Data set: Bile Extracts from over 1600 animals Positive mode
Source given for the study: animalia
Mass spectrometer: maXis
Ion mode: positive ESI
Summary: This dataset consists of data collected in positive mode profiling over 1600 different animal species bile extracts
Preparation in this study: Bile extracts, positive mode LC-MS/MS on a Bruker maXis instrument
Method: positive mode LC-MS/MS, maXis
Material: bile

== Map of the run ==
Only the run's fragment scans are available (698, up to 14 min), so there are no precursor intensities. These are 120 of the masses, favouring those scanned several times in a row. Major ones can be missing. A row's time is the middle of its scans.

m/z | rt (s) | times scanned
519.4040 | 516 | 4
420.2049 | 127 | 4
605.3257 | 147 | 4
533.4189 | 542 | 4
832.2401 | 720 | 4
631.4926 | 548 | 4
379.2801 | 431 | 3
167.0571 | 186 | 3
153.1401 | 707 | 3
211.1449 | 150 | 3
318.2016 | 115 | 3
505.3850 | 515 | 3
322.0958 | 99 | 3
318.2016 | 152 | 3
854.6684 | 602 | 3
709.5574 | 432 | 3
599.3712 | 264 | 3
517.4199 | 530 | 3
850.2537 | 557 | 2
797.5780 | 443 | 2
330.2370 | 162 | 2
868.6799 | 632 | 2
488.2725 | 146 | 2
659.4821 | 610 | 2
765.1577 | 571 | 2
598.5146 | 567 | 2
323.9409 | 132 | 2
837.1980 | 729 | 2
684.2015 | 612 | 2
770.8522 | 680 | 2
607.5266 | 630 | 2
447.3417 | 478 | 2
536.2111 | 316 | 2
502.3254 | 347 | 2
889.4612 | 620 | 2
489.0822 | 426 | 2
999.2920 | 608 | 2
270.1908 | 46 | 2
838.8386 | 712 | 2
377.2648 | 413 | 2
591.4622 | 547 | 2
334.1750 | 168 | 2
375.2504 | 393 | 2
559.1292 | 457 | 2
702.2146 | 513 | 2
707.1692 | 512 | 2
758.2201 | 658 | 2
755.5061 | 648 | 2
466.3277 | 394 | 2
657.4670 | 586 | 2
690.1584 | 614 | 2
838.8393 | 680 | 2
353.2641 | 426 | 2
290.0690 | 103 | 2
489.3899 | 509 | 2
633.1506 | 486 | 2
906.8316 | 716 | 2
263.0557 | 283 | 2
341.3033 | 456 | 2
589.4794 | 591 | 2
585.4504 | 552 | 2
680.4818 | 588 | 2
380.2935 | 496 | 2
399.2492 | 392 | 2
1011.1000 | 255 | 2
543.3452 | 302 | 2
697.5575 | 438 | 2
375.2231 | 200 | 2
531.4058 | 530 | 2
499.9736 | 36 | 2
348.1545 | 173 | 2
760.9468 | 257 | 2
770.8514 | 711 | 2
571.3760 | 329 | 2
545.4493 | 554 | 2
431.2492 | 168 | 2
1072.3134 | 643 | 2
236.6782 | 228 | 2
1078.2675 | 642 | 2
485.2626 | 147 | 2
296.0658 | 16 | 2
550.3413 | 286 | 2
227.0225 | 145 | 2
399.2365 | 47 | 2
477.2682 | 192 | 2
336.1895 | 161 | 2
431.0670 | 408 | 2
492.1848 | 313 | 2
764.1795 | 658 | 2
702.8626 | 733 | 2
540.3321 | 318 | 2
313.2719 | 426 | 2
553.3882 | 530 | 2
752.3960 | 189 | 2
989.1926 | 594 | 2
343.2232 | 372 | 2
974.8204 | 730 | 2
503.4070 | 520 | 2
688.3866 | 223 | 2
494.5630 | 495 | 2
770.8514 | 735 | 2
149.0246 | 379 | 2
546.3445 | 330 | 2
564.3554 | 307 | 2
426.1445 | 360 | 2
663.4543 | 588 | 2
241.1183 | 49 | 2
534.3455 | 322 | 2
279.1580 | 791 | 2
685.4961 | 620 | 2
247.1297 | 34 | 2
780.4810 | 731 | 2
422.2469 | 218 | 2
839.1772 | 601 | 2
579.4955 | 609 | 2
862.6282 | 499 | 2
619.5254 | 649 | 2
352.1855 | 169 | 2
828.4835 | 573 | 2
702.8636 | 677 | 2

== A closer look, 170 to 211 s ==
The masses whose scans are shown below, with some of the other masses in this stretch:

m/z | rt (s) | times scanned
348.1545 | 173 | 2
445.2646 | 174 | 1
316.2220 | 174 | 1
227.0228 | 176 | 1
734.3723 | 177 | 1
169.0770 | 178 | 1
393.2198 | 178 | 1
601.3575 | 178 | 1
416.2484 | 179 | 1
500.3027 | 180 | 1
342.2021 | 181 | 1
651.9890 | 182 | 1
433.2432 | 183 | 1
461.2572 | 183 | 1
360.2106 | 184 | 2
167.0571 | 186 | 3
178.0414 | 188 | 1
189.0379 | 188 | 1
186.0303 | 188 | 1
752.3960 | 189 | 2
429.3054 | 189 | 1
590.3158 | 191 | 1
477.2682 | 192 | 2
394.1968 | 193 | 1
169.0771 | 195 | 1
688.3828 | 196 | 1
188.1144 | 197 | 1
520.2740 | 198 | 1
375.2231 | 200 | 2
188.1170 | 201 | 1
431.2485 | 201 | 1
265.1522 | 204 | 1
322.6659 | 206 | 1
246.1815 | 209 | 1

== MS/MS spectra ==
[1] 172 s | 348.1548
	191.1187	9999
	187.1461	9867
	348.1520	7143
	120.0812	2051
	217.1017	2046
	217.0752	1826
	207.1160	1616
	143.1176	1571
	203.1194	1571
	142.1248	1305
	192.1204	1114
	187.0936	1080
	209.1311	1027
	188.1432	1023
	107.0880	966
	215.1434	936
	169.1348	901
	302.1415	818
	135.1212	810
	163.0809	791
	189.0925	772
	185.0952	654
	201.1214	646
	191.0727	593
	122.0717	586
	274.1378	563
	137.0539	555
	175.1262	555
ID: By mass alone: 169.1348 C9H17N2O+, 120.0812 C8H10N+. Commonly read as 120.0812 (phenylalanine immonium), though other structures fit.

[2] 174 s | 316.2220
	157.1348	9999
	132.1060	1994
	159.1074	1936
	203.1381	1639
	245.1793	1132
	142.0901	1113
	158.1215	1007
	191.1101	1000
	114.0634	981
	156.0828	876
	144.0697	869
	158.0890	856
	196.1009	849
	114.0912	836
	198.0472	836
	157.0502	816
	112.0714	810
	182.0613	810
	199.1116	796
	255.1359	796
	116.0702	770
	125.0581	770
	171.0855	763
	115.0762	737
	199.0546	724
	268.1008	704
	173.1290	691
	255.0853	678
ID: By mass alone: 157.1348 C8H17N2O+, 116.0702 C5H10NO2+.

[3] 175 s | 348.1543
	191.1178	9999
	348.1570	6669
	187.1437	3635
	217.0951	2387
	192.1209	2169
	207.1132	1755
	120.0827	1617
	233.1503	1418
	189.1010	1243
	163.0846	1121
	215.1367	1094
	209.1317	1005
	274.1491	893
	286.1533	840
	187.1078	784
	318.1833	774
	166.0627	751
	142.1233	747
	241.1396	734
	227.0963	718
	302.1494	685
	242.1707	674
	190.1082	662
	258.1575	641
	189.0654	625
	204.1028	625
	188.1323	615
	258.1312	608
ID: Formula candidates: C17H22N3O5+, score 0.87. The first would be C17H21N3O5 as [M+H]+. Assuming C17H22N3O5+: fragments: 302.1494 C16H20N3O3+, 286.1533 C16H20N3O2+, 217.0951 C12H13N2O2+, 209.1317 C16H17+, 207.1132 C11H15N2O2+, 204.1028 C12H14NO2+, 191.1178 C11H15N2O+, 190.1082 C8H16NO4+, 189.1010 C11H13N2O+, 189.0654 C10H9N2O2+, 187.1078 C8H15N2O3+, 142.1233 C8H16NO+.

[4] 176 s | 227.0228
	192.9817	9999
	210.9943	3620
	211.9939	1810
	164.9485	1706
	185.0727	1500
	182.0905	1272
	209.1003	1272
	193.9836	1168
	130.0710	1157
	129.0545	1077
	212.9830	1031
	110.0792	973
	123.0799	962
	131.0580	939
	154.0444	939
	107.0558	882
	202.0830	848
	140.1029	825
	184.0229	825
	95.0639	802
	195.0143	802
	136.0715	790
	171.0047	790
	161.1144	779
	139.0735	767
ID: The ion is C12H9ClNaO+. This ion alone may not settle the call. Much of the strong signal is not assigned to this ion.

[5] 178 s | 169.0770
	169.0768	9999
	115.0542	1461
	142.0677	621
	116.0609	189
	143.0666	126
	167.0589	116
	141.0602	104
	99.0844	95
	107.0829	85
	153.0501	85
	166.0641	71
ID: Likely formula C11H8N2 ([M+H]+, ion C11H9N2+). A better scan would help confirm this.
Ranked candidates for C11H8N2 [M+H]+: Norharman, c1ccc2c(c1)[nH]c1cnccc12, p=15% | 5-Carboline, c1ccc2c(c1)[nH]c1ccncc12, p=5% | Carboline, c1ccc2c(c1)[nH]c1ncccc12, p=3% | not listed, p=77%
Fragment ions: 115.0542 = C9H7+ | 169.0768 = C11H9N2+ (precursor)

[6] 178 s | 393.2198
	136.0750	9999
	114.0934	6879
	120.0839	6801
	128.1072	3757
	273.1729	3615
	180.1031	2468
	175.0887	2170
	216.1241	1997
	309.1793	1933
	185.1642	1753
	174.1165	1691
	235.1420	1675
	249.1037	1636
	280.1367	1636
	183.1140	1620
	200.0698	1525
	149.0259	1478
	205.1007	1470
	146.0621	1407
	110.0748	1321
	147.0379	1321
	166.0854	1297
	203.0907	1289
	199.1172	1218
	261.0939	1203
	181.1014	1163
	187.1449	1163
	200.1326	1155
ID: Best ion formula, uncertain: C20H30N3O5+. The selected precursor is its M+1 isotope peak.

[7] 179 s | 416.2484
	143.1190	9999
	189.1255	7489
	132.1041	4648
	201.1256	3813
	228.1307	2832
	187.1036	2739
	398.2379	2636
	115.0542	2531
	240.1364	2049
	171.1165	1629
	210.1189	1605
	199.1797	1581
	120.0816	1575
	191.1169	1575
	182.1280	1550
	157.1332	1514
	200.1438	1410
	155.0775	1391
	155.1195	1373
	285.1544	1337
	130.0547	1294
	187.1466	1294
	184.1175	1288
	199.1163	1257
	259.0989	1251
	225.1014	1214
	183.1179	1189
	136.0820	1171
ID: Neutral losses: H2O to 398.2379. By mass alone: 143.1190 C7H15N2O+, 115.0542 C9H7+.

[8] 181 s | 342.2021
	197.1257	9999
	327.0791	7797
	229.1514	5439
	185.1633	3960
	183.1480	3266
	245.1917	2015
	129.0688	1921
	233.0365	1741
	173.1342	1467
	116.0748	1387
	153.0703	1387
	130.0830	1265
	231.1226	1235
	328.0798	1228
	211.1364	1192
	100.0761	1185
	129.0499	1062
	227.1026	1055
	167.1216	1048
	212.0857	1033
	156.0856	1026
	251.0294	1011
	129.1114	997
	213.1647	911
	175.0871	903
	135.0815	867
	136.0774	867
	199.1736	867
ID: Best ion formula, uncertain: C16H28N3O5+. A better scan would help confirm this.

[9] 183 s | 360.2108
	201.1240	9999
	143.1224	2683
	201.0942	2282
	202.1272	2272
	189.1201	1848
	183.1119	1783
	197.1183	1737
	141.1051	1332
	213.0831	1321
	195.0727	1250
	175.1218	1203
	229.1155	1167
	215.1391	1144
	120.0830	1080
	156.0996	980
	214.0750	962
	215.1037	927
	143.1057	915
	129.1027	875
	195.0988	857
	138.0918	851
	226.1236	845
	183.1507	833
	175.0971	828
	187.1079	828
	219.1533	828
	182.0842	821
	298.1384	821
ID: Likely formula C16H29N3O6 ([M+H]+, ion C16H30N3O6+). Likely class: Polypeptides. A better scan would help confirm this.
Ranked candidates for C16H29N3O6 [M+H]+: Asp-Ile-Ile, CCC(C)C(NC(=O)C(NC(=O)C(N)CC(=O)O)C(C)CC)C(=O)O, p=10% | Asp-Leu-Ile, CCC(C)C(NC(=O)C(CC(C)C)NC(=O)C(N)CC(=O)O)C(=O)O, p=7% | Asp-Leu-Leu, CC(C)CC(NC(=O)C(CC(C)C)NC(=O)C(N)CC(=O)O)C(=O)O, p=7% | Asp-Ile-Leu, CCC(C)C(NC(=O)C(N)CC(=O)O)C(=O)NC(CC(C)C)C(=O)O, p=7% | not listed, p=69%
Fragment ions: 129.1027 = C6H13N2O+ | 138.0918 = C8H12NO+ | 143.1057 = C8H15O2+ | 175.0971 = C8H15O4+ | 175.1218 = C11H15N2+ | 183.1119 = C9H15N2O2+ | 183.1507 = C10H19N2O+ | 187.1079 = C8H15N2O3+ | 195.0988 = C6H15N2O5+ | 197.1183 = C11H17O3+ | 201.1240 = C9H17N2O3+ | 215.1037 = C9H15N2O4+ | 215.1391 = C10H19N2O3+ | 226.1236 = C15H16NO+ | 298.1384 = C13H20N3O5+

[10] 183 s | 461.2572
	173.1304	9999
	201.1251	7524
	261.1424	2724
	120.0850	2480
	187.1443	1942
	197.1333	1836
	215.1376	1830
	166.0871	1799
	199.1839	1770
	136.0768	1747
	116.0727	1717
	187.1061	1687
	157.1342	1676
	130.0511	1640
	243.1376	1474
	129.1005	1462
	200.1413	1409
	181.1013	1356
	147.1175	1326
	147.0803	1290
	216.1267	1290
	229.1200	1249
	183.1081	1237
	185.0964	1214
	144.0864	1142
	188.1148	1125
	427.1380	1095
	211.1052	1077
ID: By mass alone: 147.1175 C11H15+.

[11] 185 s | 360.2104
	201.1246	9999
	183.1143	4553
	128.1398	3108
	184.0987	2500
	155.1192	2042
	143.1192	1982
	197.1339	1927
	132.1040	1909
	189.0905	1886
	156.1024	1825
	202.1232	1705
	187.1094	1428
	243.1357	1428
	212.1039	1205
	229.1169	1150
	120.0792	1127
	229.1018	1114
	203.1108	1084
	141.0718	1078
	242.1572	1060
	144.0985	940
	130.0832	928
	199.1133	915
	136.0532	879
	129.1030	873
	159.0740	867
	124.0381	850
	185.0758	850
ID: Likely formula C16H29N3O6 ([M+H]+, ion C16H30N3O6+). A better scan would help confirm this.
Ranked candidates for C16H29N3O6 [M+H]+: Asp-Ile-Ile, CCC(C)C(NC(=O)C(NC(=O)C(N)CC(=O)O)C(C)CC)C(=O)O, p=9% | Asp-Leu-Ile, CCC(C)C(NC(=O)C(CC(C)C)NC(=O)C(N)CC(=O)O)C(=O)O, p=6% | Asp-Leu-Leu, CC(C)CC(NC(=O)C(CC(C)C)NC(=O)C(N)CC(=O)O)C(=O)O, p=6% | Asp-Ile-Leu, CCC(C)C(NC(=O)C(N)CC(=O)O)C(=O)NC(CC(C)C)C(=O)O, p=6% | not listed, p=73%
Fragment ions: 120.0792 = C8H10N+ | 124.0381 = C6H6NO2+ | 129.1030 = C6H13N2O+ | 143.1192 = C7H15N2O+ | 156.1024 = C8H14NO2+ | 183.1143 = C9H15N2O2+ | 185.0758 = C4H13N2O6+ | 189.0905 = C12H13O2+ | 197.1339 = C15H17+ | 199.1133 = C14H15O+ | 201.1246 = C9H17N2O3+ | 202.1232 = C13H16NO+ | 229.1169 = C10H17N2O4+

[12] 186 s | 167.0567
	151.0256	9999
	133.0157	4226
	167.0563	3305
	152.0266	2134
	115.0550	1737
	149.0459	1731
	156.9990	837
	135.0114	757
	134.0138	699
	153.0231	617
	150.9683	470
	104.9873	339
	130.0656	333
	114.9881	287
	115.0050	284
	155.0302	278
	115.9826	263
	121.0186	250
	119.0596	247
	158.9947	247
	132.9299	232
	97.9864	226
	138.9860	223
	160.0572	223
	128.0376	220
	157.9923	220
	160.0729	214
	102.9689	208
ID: Neutral losses: H2O to 149.0459. Formula candidates: C6H7N4O2+, score 0.22.

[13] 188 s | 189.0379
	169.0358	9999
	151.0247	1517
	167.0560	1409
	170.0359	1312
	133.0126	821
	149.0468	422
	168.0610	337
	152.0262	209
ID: Best ion formula, uncertain: C5H10NaO6+. This ion alone may not settle the call. Much of the strong signal is not assigned to this ion.

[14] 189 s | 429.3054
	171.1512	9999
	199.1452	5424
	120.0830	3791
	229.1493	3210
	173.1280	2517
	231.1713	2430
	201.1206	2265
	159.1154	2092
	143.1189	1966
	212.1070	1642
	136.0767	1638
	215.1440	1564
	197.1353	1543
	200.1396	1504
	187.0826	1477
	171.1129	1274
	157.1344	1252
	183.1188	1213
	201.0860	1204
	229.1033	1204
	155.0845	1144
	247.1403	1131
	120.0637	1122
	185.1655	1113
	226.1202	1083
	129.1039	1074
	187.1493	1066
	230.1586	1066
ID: By mass alone: 157.1344 C8H17N2O+, 143.1189 C7H15N2O+.

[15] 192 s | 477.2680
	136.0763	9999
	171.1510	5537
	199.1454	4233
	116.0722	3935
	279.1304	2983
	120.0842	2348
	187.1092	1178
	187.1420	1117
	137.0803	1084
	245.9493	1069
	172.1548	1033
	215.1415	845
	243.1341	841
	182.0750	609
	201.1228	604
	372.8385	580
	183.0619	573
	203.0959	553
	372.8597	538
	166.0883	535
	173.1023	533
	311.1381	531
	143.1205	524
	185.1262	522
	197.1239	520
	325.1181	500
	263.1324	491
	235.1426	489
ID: Likely formula C24H36N4O6 ([M+H]+, ion C24H37N4O6+).
Fragment ions: 136.0763 = C8H10NO+ | 173.1023 = C6H13N4O2+ | 183.0619 = C4H11N2O6+ | 187.1092 = C8H15N2O3+ | 187.1420 = C9H19N2O2+ | 197.1239 = C5H17N4O4+ | 199.1454 = C10H19N2O2+ | 201.1228 = C9H17N2O3+ | 215.1415 = C15H19O+ | 235.1426 = C13H19N2O2+ | 243.1341 = C11H19N2O4+ | 263.1324 = C9H19N4O5+ | 279.1304 = C9H19N4O6+

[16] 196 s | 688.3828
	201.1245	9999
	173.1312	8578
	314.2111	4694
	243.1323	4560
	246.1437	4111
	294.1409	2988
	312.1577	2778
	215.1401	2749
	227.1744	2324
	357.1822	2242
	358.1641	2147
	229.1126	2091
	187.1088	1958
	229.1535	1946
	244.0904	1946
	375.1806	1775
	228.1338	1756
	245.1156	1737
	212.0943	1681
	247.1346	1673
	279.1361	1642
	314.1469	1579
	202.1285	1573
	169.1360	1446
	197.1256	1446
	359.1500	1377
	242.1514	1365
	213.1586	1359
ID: Best ion formula, uncertain: C36H56Cl2N7O2+. This ion alone may not settle the call.
Fragment ions: 173.1312 = C13H17+ | 213.1586 = C11H21N2O2+ | 227.1744 = C12H23N2O2+ | 243.1323 = C6H20ClN6O2+ | 244.0904 = C15H15ClN+ | 246.1437 = C11H16N7+ | 314.1469 = C12H21ClN7O+

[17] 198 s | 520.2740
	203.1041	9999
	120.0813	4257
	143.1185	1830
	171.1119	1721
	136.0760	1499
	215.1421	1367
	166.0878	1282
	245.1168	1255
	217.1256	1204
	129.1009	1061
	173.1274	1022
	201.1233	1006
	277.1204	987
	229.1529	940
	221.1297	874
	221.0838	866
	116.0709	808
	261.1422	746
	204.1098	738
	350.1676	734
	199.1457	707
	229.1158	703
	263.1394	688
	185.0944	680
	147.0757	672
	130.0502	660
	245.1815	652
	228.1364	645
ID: By mass alone: 120.0813 C8H10N+, 116.0709 C5H10NO2+. Commonly read as 120.0813 (phenylalanine immonium), though other structures fit.

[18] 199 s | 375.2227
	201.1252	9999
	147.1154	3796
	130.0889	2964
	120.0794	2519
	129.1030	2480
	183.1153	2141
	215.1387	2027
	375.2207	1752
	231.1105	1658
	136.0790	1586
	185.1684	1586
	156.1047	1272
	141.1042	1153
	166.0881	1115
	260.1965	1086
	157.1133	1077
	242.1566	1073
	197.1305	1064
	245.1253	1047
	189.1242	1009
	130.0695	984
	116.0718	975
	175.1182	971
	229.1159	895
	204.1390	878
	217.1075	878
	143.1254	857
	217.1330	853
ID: Best ion formula, uncertain: C16H31N4O6+.
Ranked candidates for C16H30N4O6 [M+H]+: glutamylvalyllysine, CC(C)C(NC(=O)C(N)CCC(=O)O)C(=O)NC(CCCCN)C(=O)O, p=7% | aspartylisoleucyllysine, CCC(C)C(NC(=O)C(N)CC(=O)O)C(=O)NC(CCCCN)C(=O)O, p=7% | leucylaspartyllysine, CC(C)CC(N)C(=O)NC(CC(=O)O)C(=O)NC(CCCCN)C(=O)O, p=4% | valylglutamyllysine, CC(C)C(N)C(=O)NC(CCC(=O)O)C(=O)NC(CCCCN)C(=O)O, p=4% | not listed, p=78%
Fragment ions: 116.0718 = C5H10NO2+ | 120.0794 = C8H10N+ | 129.1030 = C6H13N2O+ | 147.1154 = C11H15+ | 175.1182 = C6H15N4O2+ | 183.1153 = C14H15+ | 189.1242 = C8H17N2O3+ | 204.1390 = C13H18NO+ | 215.1387 = C10H19N2O3+ | 217.1075 = C10H17O5+ | 217.1330 = C13H17N2O+ | 260.1965 = C12H26N3O3+ | 375.2207 = C16H31N4O6+ (precursor)

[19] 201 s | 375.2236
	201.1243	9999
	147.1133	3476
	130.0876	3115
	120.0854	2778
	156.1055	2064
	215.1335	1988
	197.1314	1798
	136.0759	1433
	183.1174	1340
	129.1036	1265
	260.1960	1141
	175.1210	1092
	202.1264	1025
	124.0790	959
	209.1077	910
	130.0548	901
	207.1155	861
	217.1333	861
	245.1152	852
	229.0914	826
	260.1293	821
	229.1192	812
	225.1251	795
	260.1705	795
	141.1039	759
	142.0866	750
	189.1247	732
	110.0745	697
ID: Best ion formula, uncertain: C16H31N4O6+.
Ranked candidates for C16H30N4O6 [M+H]+: glutamylvalyllysine, CC(C)C(NC(=O)C(N)CCC(=O)O)C(=O)NC(CCCCN)C(=O)O, p=5% | aspartylisoleucyllysine, CCC(C)C(NC(=O)C(N)CC(=O)O)C(=O)NC(CCCCN)C(=O)O, p=4% | aspartylleucyllysine, CC(C)CC(NC(=O)C(N)CC(=O)O)C(=O)NC(CCCCN)C(=O)O, p=4% | not listed, p=87%
Fragment ions: 136.0759 = C8H10NO+ | 142.0866 = C7H12NO2+ | 147.1133 = C6H15N2O2+ | 175.1210 = C11H15N2+ | 183.1174 = C14H15+ | 189.1247 = C8H17N2O3+ | 201.1243 = C9H17N2O3+ | 217.1333 = C13H17N2O+ | 229.0914 = C8H13N4O4+ | 229.1192 = C10H17N2O4+ | 260.1293 = C15H18NO3+ | 260.1960 = C12H26N3O3+

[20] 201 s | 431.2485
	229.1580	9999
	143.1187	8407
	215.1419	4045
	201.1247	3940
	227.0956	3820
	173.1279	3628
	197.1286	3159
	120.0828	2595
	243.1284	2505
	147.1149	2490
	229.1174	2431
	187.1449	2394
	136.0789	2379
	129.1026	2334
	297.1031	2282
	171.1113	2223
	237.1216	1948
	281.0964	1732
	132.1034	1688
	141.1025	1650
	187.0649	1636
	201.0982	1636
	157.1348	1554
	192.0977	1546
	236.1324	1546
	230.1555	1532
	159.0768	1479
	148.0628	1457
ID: By mass alone: 157.1348 C8H17N2O+, 143.1187 C7H15N2O+.

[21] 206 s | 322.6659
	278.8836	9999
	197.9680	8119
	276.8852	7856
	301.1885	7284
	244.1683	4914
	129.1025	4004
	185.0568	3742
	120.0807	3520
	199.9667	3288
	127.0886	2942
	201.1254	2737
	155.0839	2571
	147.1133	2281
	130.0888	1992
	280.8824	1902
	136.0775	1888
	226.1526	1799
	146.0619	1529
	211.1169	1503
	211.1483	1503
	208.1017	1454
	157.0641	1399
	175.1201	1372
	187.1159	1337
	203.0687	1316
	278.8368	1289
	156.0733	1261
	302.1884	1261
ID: By mass alone: 120.0807 C8H10N+. Commonly read as 120.0807 (phenylalanine immonium), though other structures fit.

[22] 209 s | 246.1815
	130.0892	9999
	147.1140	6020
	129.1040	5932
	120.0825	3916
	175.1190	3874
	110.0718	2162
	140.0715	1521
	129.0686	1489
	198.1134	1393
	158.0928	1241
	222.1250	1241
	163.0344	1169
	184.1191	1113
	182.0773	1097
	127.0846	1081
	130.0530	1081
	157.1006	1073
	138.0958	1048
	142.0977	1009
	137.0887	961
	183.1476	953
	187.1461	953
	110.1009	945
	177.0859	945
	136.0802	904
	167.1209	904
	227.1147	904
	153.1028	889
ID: Not annotated.

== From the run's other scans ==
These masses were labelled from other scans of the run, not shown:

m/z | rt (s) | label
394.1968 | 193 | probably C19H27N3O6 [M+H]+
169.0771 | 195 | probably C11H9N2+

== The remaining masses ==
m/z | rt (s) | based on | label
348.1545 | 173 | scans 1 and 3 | unlabelled
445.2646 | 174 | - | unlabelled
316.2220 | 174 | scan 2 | unlabelled
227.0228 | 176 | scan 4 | probably C12H9ClNaO+ (the spectrum may be mixed)
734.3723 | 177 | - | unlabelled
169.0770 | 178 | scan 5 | probably C11H8N2 [M+H]+
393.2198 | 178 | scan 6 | perhaps an isotope peak of C20H30N3O5+
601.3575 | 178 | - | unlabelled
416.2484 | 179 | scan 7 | unlabelled
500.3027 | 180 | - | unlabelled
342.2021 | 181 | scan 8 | tentatively C16H28N3O5+
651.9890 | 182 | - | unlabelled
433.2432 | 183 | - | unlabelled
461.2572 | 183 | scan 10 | unlabelled
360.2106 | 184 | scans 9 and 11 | probably C16H29N3O6 [M+H]+
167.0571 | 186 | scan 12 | unlabelled
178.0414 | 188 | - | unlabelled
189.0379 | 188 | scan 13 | tentatively C5H10NaO6+ (the spectrum may be mixed)
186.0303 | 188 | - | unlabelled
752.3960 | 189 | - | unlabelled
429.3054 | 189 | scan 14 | unlabelled
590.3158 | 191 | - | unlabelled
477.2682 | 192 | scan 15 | probably C24H36N4O6 [M+H]+
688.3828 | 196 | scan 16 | tentatively C36H56Cl2N7O2+
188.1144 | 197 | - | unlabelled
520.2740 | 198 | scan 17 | unlabelled
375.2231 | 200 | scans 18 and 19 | tentatively C16H31N4O6+
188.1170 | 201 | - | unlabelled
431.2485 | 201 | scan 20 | unlabelled
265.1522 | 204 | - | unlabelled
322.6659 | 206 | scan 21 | unlabelled
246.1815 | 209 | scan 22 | unlabelled